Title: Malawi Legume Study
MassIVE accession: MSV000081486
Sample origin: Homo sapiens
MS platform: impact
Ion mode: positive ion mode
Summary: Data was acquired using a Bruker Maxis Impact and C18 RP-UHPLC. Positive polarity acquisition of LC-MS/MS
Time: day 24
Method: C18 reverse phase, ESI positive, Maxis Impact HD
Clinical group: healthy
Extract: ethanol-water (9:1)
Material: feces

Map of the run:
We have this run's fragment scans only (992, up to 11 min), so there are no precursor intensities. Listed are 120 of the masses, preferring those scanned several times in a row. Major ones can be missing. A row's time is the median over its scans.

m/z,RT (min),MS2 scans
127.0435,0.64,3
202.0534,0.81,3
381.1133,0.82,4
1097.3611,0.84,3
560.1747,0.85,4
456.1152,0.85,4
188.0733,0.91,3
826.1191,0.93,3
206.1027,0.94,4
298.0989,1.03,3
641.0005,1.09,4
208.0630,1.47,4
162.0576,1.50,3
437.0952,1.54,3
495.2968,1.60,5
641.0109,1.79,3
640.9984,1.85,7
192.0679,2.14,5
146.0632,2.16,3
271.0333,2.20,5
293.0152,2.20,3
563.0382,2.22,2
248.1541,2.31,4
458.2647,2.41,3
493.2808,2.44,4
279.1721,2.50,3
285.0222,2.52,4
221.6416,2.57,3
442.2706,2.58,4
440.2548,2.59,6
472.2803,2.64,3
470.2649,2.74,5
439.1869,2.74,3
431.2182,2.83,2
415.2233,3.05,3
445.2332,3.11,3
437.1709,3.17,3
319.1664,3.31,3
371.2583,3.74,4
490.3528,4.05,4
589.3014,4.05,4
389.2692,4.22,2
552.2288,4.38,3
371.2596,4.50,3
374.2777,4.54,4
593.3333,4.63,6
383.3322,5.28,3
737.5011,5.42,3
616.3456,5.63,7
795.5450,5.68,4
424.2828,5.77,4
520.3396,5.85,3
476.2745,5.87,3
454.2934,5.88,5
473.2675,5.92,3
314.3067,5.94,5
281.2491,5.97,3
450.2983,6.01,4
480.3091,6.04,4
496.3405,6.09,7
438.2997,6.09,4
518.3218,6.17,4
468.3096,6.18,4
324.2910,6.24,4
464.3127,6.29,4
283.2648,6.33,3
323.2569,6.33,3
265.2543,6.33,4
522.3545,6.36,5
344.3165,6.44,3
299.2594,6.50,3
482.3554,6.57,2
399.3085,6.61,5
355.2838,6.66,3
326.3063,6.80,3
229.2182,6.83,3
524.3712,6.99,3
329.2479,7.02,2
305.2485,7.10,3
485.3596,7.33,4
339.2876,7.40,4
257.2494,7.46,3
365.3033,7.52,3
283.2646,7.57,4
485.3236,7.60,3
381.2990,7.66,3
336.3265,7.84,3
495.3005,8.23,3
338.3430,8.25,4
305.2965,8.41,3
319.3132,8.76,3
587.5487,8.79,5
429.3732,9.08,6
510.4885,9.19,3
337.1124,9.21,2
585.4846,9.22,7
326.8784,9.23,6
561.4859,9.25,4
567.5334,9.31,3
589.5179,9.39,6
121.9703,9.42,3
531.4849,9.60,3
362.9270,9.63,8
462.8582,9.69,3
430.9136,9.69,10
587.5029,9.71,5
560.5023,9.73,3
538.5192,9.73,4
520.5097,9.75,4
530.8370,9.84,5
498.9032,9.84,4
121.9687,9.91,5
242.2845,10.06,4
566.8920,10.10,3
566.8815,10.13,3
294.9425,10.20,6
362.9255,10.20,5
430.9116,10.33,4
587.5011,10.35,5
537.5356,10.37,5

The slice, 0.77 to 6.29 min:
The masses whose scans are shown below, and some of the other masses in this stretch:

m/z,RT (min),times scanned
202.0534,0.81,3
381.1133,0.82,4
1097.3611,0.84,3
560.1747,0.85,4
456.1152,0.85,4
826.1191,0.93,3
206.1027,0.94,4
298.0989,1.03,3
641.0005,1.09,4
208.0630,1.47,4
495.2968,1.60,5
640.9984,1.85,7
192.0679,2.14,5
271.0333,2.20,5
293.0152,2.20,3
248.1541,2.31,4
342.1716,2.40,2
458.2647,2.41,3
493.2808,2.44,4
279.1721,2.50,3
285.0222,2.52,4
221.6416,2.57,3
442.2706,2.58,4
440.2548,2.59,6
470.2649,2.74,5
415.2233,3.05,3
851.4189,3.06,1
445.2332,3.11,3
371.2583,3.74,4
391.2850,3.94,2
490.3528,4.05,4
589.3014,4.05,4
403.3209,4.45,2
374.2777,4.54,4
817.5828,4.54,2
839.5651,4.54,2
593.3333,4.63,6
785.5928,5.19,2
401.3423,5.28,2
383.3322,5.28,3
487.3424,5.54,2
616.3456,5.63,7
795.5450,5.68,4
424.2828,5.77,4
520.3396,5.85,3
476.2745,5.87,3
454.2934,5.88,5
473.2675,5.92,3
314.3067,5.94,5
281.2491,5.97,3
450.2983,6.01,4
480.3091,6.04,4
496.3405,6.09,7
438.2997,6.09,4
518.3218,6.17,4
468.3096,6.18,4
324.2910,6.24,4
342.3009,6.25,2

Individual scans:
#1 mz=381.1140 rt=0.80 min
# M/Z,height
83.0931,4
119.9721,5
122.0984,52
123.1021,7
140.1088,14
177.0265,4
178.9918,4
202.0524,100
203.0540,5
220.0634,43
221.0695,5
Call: Ion formula C12H26N2NaO6S2+; adduct and structure open. Likely class: Organic sulfuric acids and derivatives.
Peak formulas, by exact mass: 220.0634 = C8H14NO4S+

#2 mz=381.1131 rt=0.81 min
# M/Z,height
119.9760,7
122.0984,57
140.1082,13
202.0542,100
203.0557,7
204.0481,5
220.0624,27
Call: Ion formula C12H26N2NaO6S2+; adduct and structure open.
Peak formulas, by exact mass: 119.9760 = C2H2NO3S+; 140.1082 = C8H14NO+; 202.0542 = C8H12NO3S+

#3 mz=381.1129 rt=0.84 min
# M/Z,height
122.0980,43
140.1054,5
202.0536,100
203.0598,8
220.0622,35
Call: Ion formula C12H26N2NaO6S2+; adduct and structure open. Likely class: Organic sulfuric acids and derivatives.
Peak formulas, by exact mass: 140.1054 = C6H15NNaO+; 202.0536 = C8H12NO3S+

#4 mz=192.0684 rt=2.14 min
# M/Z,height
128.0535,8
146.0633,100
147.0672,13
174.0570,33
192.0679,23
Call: Ion C7H14NO3S+, likely [M+H]+ of C7H13NO3S; structure open.
Peak formulas, by exact mass: 128.0535 = C6H10NS+; 146.0633 = C6H12NOS+; 174.0570 = C7H12NO2S+; 192.0679 = C7H14NO3S+ (precursor)

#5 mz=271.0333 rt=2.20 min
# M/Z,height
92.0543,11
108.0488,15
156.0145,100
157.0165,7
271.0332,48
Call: sulfamethizole, C9H10N4O2S2, [M+H]+, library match (level 2). SMILES Cc1nnc(NS(=O)(=O)c2ccc(N)cc2)s1

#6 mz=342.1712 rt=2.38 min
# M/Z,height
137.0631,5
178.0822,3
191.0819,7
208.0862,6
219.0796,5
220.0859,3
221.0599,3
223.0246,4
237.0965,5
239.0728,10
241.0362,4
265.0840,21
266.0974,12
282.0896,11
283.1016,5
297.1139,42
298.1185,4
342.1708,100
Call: Ion formula C20H24NO4+; adduct and structure open.
Peak formulas, by exact mass: 265.0840 = C17H13O3+; 297.1139 = C18H17O4+; 342.1708 = C20H24NO4+ (precursor)

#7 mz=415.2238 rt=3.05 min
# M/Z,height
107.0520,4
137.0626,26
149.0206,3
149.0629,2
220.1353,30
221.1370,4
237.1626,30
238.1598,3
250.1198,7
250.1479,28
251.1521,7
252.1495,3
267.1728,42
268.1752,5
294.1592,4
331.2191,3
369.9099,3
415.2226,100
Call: Ion C23H31N2O5+, likely [M+H]+ of C23H30N2O5; structure open.
Peak formulas, by exact mass: 149.0206 = C3H5N2O5+; 237.1626 = C18H21+; 238.1598 = C17H20N+; 267.1728 = C19H23O+; 415.2226 = C23H31N2O5+ (precursor)
Structure candidates for C23H30N2O5 [M+H]+, most likely first: COc1cc(CCC(=O)NCCCCNC(=O)CCc2ccc(O)cc2)ccc1O (in silico) (20%); something else (80%)

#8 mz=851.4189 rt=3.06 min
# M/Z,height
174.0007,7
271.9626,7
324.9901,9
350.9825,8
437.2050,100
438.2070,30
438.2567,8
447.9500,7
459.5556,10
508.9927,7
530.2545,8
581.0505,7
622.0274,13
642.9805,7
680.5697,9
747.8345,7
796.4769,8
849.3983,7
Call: Comes out with scan 7, and together they fit one molecule, C23H30N2O5, as [M+H]+ there and [2M+Na]+ here. So this ion is probably C46H60N4NaO10+.
Peak formulas, by exact mass: 174.0007 = C3H5NNaO6+; 324.9901 = C9H6N2NaO10+

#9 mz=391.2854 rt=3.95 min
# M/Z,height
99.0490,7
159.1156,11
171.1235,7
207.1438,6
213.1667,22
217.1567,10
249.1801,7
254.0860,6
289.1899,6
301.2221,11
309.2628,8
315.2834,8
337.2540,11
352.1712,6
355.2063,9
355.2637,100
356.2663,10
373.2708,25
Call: Ion formula C24H39O4+; adduct and structure open. Likely class: Steroids and steroid derivatives.
Peak formulas, by exact mass: 159.1156 = C12H15+; 337.2540 = C24H33O+; 355.2637 = C24H35O2+

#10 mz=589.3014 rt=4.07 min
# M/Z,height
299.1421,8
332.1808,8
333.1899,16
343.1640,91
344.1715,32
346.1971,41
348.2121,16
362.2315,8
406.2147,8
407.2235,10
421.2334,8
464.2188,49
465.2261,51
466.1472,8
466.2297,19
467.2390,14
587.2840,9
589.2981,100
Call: Ion C33H41N4O6+, likely [M+H]+ of C33H40N4O6; structure open. Likely class: Tetrapyrroles and derivatives.
Peak formulas, by exact mass: 299.1421 = C22H19O+; 332.1808 = C14H26N3O6+; 346.1971 = C15H28N3O6+; 348.2121 = C15H30N3O6+; 421.2334 = C22H33N2O6+; 465.2261 = C28H33O6+; 589.2981 = C33H41N4O6+ (precursor)
Structure candidates for C33H40N4O6 [M+H]+, most likely first: CC=C1C(=Cc2[nH]c(C=C3N=C(CC4NC(=O)C(CC)=C4C)C(C)=C3CCC(=O)O)c(CCC(=O)O)c2C)NC(=O)C1C (in silico) (12%); something else (88%)

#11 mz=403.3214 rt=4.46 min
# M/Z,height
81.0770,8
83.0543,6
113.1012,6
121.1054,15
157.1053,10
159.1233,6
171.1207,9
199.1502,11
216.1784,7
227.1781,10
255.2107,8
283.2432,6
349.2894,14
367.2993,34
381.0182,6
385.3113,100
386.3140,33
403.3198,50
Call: Ion formula C26H43O3+; adduct and structure open.
Peak formulas, by exact mass: 227.1781 = C17H23+; 255.2107 = C19H27+; 283.2432 = C21H31+; 349.2894 = C26H37+; 367.2993 = C26H39O+; 385.3113 = C26H41O2+; 403.3198 = C26H43O3+ (precursor)

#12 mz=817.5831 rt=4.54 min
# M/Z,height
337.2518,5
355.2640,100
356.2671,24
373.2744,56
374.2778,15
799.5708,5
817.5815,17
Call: Ion formula C48H81O10+; adduct and structure open.
Peak formulas, by exact mass: 337.2518 = C24H33O+; 355.2640 = C24H35O2+; 373.2744 = C24H37O3+; 799.5708 = C48H79O9+; 817.5815 = C48H81O10+ (precursor)

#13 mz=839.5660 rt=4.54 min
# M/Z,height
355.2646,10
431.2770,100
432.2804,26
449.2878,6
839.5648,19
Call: Ion formula C48H80NaO10+; adduct and structure open. Likely class: Steroids and steroid derivatives.
Peak formulas, by exact mass: 355.2646 = C24H35O2+; 839.5648 = C48H80NaO10+ (precursor)

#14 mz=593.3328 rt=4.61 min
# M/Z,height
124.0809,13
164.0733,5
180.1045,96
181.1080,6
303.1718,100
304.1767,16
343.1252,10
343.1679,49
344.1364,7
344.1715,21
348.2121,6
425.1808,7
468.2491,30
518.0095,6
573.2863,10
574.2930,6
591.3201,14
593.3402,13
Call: Ion C33H45N4O6+, likely [M+H]+ of C33H44N4O6; structure open. Likely class: Tetrapyrroles and derivatives.
Peak formulas, by exact mass: 303.1718 = C17H23N2O3+; 348.2121 = C15H30N3O6+; 425.1808 = C22H25N4O5+; 468.2491 = C26H34N3O5+; 593.3402 = C33H45N4O6+ (precursor)
Structure candidates for C33H44N4O6 [M+H]+, most likely first: Urobilinogen, CCC1=C(C)C(Cc2[nH]c(Cc3[nH]c(CC4NC(=O)C(C)=C4CC)c(C)c3CCC(=O)O)c(CCC(=O)O)c2C)NC1=O (47%); CCC1=C(C)C(Cc2[nH]c(Cc3[nH]c(CC4NC(=O)C(CC)=C4C)c(C)c3CCC(=O)O)c(CCC(=O)O)c2C)NC1=O (14%); something else (39%)

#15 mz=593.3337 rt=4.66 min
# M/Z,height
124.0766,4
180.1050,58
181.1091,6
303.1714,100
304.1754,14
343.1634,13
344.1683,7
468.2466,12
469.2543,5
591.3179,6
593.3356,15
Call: Ion C33H45N4O6+, likely [M+H]+ of C33H44N4O6; structure open. Likely class: Tetrapyrroles and derivatives.
Peak formulas, by exact mass: 124.0766 = C7H10NO+; 303.1714 = C17H23N2O3+; 468.2466 = C26H34N3O5+; 593.3356 = C33H45N4O6+ (precursor)
Structure candidates for C33H44N4O6 [M+H]+, most likely first: Urobilinogen, CCC1=C(C)C(Cc2[nH]c(Cc3[nH]c(CC4NC(=O)C(C)=C4CC)c(C)c3CCC(=O)O)c(CCC(=O)O)c2C)NC1=O (47%); CCC1=C(C)C(Cc2[nH]c(Cc3[nH]c(CC4NC(=O)C(CC)=C4C)c(C)c3CCC(=O)O)c(CCC(=O)O)c2C)NC1=O (14%); something else (39%)

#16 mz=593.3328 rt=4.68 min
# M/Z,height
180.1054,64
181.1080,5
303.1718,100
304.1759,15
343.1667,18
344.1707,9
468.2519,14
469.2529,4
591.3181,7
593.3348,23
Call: Ion C33H45N4O6+, likely [M+H]+ of C33H44N4O6; structure open. Likely class: Tetrapyrroles and derivatives.
Peak formulas, by exact mass: 303.1718 = C17H23N2O3+; 593.3348 = C33H45N4O6+ (precursor)
Structure candidates for C33H44N4O6 [M+H]+, most likely first: Urobilinogen, CCC1=C(C)C(Cc2[nH]c(Cc3[nH]c(CC4NC(=O)C(C)=C4CC)c(C)c3CCC(=O)O)c(CCC(=O)O)c2C)NC1=O (47%); CCC1=C(C)C(Cc2[nH]c(Cc3[nH]c(CC4NC(=O)C(CC)=C4C)c(C)c3CCC(=O)O)c(CCC(=O)O)c2C)NC1=O (14%); something else (39%)

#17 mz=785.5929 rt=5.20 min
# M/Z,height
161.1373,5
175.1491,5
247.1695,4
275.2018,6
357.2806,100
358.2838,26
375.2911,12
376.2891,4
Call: Ion formula C48H81O8+; adduct and structure open. Likely class: Steroids and steroid derivatives.
Peak formulas, by exact mass: 175.1491 = C13H19+; 247.1695 = C16H23O2+; 275.2018 = C18H27O2+; 357.2806 = C24H37O2+; 375.2911 = C24H39O3+

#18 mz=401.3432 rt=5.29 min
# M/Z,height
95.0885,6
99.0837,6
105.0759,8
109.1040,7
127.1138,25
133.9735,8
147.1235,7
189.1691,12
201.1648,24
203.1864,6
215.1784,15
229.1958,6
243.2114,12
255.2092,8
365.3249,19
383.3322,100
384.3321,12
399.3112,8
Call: Ion formula C27H45O2+; adduct and structure open. Likely class: Steroids and steroid derivatives.
Peak formulas, by exact mass: 201.1648 = C15H21+; 215.1784 = C16H23+; 229.1958 = C17H25+; 243.2114 = C18H27+; 255.2092 = C19H27+; 383.3322 = C27H43O+
Structure candidates for C27H44O2 [M+H]+, most likely first: alfacalcidol, C=C1C(=CC=C2CCCC3(C)C2CCC3C(C)CCCC(C)C)CC(O)CC1O (25%); cholesta-5,7-dien-3beta,25-diol, CC(CCCC(C)(C)O)C1CCC2C3=CC=C4CC(O)CCC4(C)C3CCC21C (7%); 3beta-hydroxy-5-cholesten-26-al, CC(C=O)CCCC(C)C1CCC2C3CC=C4CC(O)CCC4(C)C3CCC12C (6%); 25-epoxycholesterol, CC(CCC1OC1(C)C)C1CCC2C3CC=C4CC(O)CCC4(C)C3CCC12C (6%); something else (56%)

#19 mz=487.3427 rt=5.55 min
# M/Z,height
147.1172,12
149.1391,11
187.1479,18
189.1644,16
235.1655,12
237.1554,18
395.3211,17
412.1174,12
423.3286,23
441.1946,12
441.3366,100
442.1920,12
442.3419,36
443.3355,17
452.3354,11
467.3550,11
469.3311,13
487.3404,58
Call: Ion formula C30H47O5+; adduct and structure open.
Peak formulas, by exact mass: 147.1172 = C11H15+; 187.1479 = C14H19+; 189.1644 = C14H21+; 423.3286 = C29H43O2+; 441.3366 = C29H45O3+; 469.3311 = C30H45O4+; 487.3404 = C30H47O5+ (precursor)

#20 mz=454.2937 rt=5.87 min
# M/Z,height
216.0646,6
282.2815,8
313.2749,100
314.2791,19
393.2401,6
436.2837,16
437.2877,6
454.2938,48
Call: LPE 16:0, C21H44NO7P, [M+H]+; lysophosphatidylethanolamine by its class-specific fragments. The spectrum gives chain length, not branching or attachment site.
Peak formulas, by exact mass: 282.2815 = C18H36NO+; 313.2749 = C19H37O3+; 393.2401 = C19H38O6P+; 436.2837 = C21H43NO6P+; 454.2938 = C21H45NO7P+ (precursor)

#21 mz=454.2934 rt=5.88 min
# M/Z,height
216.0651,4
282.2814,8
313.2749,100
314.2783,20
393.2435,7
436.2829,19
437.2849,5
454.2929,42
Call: Lipid: LPE 16:0 (C21H44NO7P, [M+H]+). The spectrum gives chain length, not branching or attachment site.
Peak formulas, by exact mass: 282.2814 = C18H36NO+; 313.2749 = C19H37O3+; 436.2829 = C21H43NO6P+; 454.2929 = C21H45NO7P+ (precursor)

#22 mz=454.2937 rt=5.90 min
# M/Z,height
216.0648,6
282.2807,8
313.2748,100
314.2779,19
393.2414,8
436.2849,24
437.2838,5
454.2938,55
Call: Fragments are those of a lysophosphatidylethanolamine. Mass fits LPE 16:0, C21H44NO7P, as [M+H]+.
Peak formulas, by exact mass: 282.2807 = C18H36NO+; 313.2748 = C19H37O3+; 393.2414 = C19H38O6P+; 436.2849 = C21H43NO6P+; 454.2938 = C21H45NO7P+ (precursor)

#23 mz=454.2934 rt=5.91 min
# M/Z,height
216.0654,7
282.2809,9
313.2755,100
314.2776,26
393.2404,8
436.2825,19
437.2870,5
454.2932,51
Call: Lipid: LPE 16:0 (C21H44NO7P, [M+H]+).
Peak formulas, by exact mass: 282.2809 = C18H36NO+; 313.2755 = C19H37O3+; 393.2404 = C19H38O6P+; 436.2825 = C21H43NO6P+; 454.2932 = C21H45NO7P+ (precursor)

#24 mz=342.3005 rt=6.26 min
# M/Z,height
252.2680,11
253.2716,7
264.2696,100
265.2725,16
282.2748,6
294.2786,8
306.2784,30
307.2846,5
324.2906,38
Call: [M+H]+ of C20H39NO3. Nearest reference: Cer 18:1;O2/2:0; the fit is partial.
Peak formulas, by exact mass: 252.2680 = C17H34N+; 264.2696 = C18H34N+; 294.2786 = C19H36NO+; 306.2784 = C20H36NO+; 324.2906 = C20H38NO2+

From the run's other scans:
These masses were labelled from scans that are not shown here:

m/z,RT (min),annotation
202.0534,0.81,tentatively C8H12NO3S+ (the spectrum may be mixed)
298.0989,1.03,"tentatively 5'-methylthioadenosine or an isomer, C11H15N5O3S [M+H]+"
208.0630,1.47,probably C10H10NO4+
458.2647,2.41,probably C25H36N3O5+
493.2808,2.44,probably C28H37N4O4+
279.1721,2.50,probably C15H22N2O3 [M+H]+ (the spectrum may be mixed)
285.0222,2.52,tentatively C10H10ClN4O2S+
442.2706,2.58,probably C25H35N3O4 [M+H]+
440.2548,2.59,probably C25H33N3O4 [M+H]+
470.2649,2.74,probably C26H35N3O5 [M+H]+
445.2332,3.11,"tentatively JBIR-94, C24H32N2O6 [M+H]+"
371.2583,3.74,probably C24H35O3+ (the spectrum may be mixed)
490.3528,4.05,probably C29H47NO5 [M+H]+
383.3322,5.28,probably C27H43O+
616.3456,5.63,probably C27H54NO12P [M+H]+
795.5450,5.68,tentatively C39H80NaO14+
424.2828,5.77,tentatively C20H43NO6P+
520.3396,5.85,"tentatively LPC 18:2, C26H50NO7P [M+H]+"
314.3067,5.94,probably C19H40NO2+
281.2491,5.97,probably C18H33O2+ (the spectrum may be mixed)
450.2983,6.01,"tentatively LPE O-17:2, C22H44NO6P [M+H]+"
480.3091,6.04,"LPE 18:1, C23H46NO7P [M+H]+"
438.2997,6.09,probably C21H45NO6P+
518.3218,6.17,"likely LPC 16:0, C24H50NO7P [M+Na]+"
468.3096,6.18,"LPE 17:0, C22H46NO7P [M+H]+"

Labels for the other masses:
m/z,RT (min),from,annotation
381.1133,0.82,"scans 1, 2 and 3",C12H26N2NaO6S2+
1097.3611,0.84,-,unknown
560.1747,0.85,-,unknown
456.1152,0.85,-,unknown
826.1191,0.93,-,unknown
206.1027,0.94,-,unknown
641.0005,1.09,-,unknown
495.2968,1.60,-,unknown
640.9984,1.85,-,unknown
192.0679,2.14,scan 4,probably C7H13NO3S [M+H]+
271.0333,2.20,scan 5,"putatively sulfamethizole, C9H10N4O2S2 [M+H]+, often an added standard"
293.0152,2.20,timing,"probably [M+Na]+ of the molecule that gives 271.0333 (putatively sulfamethizole), often an added standard"
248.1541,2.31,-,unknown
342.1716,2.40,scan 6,C20H24NO4+
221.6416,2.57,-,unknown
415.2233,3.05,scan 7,probably C23H30N2O5 [M+H]+
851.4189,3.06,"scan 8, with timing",probably [2M+Na]+ of the molecule that gives 415.2233 (C23H30N2O5)
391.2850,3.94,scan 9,C24H39O4+
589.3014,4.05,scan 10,probably C33H40N4O6 [M+H]+
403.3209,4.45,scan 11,C26H43O3+
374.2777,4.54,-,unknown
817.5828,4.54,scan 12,C48H81O10+
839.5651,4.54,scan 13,C48H80NaO10+
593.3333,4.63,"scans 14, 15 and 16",probably C33H44N4O6 [M+H]+
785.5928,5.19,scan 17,C48H81O8+
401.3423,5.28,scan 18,C27H45O2+
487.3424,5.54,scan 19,C30H47O5+
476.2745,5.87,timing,probably [M+Na]+ of the molecule that gives 454.2934 (LPE 16:0)
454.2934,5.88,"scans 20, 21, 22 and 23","LPE 16:0, C21H44NO7P [M+H]+"
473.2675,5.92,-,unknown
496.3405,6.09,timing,probably [M+H]+ of the molecule that gives 518.3218 (likely LPC 16:0)
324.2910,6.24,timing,probably [M+H-H2O]+ of the molecule that gives 342.3009 (tentatively Cer 18:1;O2/2:0 or an isomer)
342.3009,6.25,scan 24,"tentatively Cer 18:1;O2/2:0 or an isomer, C20H39NO3 [M+H]+"

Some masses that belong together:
- At 2.20 min, 2 masses probably come from one molecule, putatively sulfamethizole (C9H10N4O2S2), often an added standard: 271.0333 [M+H]+ and 293.0152 [M+Na]+.
- At 3.05 min, 2 masses probably come from one molecule, C23H30N2O5: 415.2233 [M+H]+ and 851.4189 [2M+Na]+.
- At 5.88 min, 2 masses probably come from one molecule, LPE 16:0 (C21H44NO7P): 454.2934 [M+H]+ and 476.2745 [M+Na]+.
- At 6.17 min, 2 masses probably come from one molecule, likely LPC 16:0 (C24H50NO7P): 518.3218 [M+Na]+ and 496.3405 [M+H]+.
- At 6.25 min, 2 masses probably come from one molecule, tentatively Cer 18:1;O2/2:0 or an isomer (C20H39NO3): 342.3009 [M+H]+ and 324.2910 [M+H-H2O]+.